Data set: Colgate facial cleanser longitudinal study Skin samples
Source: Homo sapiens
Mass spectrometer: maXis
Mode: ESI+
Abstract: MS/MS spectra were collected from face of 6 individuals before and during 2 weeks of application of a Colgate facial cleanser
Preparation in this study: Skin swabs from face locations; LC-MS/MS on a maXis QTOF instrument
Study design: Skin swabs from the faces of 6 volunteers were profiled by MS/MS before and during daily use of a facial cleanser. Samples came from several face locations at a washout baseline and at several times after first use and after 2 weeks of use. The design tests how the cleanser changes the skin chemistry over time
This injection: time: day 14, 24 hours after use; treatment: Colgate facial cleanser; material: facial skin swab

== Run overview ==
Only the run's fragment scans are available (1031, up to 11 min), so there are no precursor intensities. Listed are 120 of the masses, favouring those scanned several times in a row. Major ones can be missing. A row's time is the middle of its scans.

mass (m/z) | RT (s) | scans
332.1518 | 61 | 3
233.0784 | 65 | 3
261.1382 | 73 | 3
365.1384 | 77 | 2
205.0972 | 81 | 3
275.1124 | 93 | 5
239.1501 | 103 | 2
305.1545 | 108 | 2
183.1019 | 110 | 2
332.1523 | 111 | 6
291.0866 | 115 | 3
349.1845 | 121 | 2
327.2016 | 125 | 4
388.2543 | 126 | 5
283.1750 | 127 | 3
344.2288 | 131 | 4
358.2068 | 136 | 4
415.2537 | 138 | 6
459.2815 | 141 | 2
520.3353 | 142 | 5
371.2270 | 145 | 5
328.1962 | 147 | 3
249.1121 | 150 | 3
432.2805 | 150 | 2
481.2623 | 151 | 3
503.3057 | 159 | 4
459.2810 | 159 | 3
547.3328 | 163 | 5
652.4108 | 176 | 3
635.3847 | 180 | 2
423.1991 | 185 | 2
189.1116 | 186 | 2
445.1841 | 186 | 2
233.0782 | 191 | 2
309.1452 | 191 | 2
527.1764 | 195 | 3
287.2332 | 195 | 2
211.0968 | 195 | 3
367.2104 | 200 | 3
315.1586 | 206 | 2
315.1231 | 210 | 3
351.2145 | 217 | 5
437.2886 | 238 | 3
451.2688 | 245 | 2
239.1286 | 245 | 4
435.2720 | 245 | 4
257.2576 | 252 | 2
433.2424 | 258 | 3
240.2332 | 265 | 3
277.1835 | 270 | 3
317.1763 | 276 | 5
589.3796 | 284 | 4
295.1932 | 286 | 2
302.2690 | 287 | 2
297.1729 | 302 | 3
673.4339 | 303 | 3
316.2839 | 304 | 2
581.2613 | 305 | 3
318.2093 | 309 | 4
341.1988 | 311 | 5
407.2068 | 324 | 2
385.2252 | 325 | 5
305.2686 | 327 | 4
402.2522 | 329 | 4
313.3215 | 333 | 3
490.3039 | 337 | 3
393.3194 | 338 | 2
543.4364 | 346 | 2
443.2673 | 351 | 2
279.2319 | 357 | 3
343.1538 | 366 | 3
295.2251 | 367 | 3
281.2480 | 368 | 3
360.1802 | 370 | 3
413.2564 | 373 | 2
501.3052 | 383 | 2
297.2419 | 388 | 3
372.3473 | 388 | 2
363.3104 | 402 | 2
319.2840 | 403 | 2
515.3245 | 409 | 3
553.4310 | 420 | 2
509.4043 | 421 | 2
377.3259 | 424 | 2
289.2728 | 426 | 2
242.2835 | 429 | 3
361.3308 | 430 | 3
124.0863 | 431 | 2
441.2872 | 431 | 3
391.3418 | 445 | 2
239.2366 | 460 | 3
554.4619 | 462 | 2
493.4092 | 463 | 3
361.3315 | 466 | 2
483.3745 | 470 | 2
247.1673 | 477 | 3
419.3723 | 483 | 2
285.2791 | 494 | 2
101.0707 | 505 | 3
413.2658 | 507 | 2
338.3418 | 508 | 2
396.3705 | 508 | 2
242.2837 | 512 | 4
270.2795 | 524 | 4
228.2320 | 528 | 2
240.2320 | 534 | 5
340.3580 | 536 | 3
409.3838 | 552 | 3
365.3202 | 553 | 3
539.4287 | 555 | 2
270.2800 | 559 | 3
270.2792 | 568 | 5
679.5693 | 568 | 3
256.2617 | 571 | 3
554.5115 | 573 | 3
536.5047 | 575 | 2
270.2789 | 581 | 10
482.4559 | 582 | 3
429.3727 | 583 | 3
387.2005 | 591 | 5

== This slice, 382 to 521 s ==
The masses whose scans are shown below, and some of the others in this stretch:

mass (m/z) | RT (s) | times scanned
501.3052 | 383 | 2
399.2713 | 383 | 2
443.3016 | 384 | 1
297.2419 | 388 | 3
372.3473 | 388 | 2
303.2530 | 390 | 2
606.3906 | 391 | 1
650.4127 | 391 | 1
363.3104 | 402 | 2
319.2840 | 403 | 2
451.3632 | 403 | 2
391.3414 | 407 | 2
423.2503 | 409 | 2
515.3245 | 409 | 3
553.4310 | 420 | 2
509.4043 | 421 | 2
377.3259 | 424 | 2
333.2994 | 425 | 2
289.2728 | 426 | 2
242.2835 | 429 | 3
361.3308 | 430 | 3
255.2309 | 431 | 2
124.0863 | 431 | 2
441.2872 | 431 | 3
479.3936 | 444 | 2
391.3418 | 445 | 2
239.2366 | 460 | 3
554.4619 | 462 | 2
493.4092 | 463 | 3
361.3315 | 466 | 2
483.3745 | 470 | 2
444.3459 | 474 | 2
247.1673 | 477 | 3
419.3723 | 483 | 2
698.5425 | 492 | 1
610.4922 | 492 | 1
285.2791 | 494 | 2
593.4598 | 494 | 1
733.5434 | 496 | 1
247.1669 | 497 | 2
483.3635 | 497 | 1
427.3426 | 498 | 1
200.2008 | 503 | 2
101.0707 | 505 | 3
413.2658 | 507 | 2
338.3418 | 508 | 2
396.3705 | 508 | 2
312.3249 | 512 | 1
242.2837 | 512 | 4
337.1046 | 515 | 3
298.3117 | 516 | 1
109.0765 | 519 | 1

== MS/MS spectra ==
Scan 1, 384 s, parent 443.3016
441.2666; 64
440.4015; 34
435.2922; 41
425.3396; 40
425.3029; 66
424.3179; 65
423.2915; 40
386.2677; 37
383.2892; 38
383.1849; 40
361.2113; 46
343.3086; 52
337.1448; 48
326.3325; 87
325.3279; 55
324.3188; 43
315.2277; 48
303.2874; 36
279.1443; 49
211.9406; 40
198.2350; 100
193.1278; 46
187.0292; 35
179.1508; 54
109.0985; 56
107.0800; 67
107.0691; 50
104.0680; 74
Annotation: Low-mass fragments fit 107.0800 C3H11N2O2+, 107.0691 C4H11O3+.

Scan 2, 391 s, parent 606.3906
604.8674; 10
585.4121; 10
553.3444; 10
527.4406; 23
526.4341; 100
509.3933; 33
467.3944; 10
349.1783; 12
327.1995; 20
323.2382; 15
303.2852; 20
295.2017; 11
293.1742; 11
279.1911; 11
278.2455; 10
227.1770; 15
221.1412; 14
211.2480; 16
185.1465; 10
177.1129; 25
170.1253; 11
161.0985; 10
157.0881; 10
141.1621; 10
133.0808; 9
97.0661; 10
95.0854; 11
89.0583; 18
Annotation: Neutral losses: SO3 to 526.4341. Low-mass fragments fit 95.0854 C7H11+, 89.0583 C4H9O2+.

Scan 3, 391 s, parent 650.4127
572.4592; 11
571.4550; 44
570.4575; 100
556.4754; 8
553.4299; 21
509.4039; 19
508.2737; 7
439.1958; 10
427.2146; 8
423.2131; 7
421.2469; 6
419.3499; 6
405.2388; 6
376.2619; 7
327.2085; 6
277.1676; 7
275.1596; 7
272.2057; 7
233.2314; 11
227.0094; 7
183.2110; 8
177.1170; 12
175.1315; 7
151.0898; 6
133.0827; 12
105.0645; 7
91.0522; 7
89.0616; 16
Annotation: Neutral losses: SO3 to 570.4575. Low-mass fragments fit 105.0645 C3H9N2O2+.

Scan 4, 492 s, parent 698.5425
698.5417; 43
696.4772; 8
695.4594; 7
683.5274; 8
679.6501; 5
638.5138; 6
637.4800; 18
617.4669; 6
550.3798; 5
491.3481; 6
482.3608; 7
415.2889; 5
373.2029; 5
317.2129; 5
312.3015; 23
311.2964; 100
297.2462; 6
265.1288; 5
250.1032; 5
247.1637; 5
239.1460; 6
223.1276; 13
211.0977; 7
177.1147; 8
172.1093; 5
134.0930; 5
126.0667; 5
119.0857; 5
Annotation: Ion formula probably C36H76NO11+.
Candidates for C36H72O11 [M+NH4]+, with the chance of each: CCCCCCCCCCCCCCCCCC(=O)OCCOCCOCCOCCOCCOCCOCCOCCOCCO: 0.44 | something else: 0.56
Annotated peaks: 119.0857 = C9H11+ | 211.0977 = C11H15O4+ | 265.1288 = C11H21O7+ | 311.2964 = C20H39O2+ | 638.5138 = C34H72NO9+ (C2H4O2 lost) | 698.5417 = precursor

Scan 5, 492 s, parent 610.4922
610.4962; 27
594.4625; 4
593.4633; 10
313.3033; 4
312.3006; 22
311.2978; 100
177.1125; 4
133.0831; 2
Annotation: The ion is C32H68NO9+. Another ion of the same compound would help confirm this. Much of the strong signal is not assigned to this ion.

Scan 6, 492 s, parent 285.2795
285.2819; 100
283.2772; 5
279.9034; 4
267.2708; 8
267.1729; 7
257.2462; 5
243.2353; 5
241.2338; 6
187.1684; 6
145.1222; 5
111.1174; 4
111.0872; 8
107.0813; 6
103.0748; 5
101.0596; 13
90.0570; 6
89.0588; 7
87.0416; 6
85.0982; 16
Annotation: Neutral losses: H2O to 267.2708. Low-mass fragments fit 111.1174 C8H15+, 89.0588 C4H9O2+.

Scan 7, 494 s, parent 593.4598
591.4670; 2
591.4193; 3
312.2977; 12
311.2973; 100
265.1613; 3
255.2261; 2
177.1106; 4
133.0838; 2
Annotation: Ion formula probably C32H65O9+. A better scan would help confirm this.

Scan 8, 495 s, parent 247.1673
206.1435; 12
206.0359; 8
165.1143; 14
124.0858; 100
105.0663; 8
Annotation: Ion formula probably C12H19N6+. A better scan would help confirm this.
Annotated peaks: 124.0858 = C6H10N3+ | 165.1143 = C8H13N4+ (C4H6N2 lost)

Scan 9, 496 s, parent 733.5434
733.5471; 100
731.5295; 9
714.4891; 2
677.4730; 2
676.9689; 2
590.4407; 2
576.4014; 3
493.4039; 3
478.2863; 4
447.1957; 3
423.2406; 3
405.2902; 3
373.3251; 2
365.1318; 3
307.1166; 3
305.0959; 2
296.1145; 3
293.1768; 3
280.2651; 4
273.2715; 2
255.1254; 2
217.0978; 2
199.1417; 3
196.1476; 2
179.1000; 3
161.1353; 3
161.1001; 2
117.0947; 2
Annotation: Ion formula probably C38H78NaO11+. Another ion of the same compound would help confirm this.

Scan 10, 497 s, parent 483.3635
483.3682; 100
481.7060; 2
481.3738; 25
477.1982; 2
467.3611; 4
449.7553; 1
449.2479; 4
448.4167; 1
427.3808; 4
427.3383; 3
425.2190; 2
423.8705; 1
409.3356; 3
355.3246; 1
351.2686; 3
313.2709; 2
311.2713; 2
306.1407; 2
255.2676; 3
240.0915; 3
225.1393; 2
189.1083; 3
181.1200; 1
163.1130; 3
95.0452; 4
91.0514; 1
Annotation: Ion formula probably C28H51O6+. A better scan would help confirm this.

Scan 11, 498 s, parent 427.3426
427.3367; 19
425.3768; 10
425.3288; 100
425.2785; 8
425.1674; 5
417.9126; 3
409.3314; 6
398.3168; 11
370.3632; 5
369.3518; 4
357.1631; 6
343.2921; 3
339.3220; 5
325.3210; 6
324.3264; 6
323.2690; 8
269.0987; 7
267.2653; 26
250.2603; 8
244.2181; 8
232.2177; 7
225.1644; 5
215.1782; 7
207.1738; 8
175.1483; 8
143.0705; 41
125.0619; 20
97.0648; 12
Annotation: Ion formula probably C25H47O5+. A better scan would help confirm this.

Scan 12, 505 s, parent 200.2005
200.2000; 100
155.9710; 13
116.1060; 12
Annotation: The ion is C12H26NO+. A better scan would help confirm this.

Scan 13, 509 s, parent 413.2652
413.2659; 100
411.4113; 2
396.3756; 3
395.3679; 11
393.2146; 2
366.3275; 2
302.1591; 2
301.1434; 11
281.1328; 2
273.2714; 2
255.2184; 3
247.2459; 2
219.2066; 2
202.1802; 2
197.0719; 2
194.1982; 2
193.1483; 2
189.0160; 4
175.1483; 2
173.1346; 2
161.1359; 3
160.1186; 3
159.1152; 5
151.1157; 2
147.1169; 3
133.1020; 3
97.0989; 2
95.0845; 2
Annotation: Ion formula probably C24H38NaO4+.

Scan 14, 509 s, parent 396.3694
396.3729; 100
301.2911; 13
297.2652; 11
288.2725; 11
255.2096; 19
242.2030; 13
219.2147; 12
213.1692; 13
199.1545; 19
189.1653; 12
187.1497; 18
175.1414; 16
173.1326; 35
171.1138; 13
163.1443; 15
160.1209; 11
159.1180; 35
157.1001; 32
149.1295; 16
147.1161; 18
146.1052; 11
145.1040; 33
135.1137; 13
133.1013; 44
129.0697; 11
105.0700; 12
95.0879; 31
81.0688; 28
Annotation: Ion formula probably C29H47+. The selected precursor is its M+1 isotope peak.

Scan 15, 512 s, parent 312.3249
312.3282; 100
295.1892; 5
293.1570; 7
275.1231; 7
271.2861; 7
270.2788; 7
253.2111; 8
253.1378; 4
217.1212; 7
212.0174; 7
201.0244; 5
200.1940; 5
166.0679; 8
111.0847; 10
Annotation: Ion formula probably C20H42NO+. A better scan would help confirm this.

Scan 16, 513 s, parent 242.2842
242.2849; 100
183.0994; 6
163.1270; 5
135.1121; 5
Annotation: The ion is C16H36N+.

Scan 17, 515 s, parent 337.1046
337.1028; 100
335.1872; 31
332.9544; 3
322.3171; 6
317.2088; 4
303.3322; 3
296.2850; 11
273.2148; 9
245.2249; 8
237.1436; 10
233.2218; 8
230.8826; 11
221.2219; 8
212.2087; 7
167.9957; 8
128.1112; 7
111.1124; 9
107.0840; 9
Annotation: Ion formula probably C18H18NaO5+. A better scan would help confirm this.

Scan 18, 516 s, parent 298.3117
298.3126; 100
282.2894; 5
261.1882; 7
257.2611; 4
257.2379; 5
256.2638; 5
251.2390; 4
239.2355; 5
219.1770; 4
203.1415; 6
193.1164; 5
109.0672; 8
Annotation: Ion formula probably C19H40NO+. A better scan would help confirm this.

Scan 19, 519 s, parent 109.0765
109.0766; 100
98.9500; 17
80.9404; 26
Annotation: C6H9N2+; most likely C6H8N2 as [M+H]+. No structure assigned.

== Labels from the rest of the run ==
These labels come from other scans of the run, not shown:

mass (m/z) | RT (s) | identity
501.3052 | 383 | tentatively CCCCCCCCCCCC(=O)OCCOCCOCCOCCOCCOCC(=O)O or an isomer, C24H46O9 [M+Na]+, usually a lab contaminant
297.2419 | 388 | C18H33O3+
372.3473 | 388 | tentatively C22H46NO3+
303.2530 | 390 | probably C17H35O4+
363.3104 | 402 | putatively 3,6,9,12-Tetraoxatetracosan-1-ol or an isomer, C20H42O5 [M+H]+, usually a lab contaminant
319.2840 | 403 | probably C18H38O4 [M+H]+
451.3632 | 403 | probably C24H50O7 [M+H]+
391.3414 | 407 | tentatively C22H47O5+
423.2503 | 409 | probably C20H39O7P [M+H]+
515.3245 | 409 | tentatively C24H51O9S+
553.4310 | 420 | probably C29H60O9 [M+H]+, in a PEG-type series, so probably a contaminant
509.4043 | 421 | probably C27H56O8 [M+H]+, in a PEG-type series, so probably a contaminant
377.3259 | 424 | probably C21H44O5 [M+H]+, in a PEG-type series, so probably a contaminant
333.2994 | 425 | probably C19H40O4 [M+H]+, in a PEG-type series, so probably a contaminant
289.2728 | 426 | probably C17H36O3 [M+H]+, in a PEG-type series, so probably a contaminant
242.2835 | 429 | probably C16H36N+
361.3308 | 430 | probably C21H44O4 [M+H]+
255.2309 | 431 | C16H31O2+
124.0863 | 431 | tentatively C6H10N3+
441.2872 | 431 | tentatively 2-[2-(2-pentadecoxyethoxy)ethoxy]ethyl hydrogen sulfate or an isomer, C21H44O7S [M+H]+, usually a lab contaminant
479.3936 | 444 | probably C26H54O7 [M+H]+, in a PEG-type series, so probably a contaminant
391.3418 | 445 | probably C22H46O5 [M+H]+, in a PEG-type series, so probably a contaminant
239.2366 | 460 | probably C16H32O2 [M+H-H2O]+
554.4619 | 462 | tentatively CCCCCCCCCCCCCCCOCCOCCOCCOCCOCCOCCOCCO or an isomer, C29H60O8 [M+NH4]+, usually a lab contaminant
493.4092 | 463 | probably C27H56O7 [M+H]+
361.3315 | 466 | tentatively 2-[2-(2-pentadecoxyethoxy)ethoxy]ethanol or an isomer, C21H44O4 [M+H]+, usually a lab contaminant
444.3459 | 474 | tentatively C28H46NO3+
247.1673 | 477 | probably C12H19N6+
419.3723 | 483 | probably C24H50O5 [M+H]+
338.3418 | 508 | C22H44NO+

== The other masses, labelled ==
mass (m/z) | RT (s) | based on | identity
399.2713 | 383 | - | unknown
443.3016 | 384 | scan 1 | unknown
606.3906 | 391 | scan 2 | unknown
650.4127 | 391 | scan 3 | unknown
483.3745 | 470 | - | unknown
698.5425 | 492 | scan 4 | tentatively C36H76NO11+
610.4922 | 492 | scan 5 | probably C32H68NO9+ (the spectrum may be mixed)
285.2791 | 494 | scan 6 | unknown
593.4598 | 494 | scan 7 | tentatively C32H65O9+
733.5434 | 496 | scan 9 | tentatively C38H78NaO11+
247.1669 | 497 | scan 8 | tentatively C12H19N6+
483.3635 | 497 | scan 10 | tentatively C28H51O6+
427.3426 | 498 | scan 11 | tentatively C25H47O5+
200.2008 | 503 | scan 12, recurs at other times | probably C12H26NO+ (perhaps background, or a peak's tail)
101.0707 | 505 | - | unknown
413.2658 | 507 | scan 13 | tentatively C24H38NaO4+
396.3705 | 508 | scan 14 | perhaps an isotope peak of C29H47+
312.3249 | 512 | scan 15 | tentatively C20H42NO+
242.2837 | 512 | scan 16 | probably C16H36N+
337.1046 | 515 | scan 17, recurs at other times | tentatively C18H18NaO5+ (perhaps background, or a peak's tail)
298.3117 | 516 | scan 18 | tentatively C19H40NO+
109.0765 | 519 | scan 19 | probably C6H8N2 [M+H]+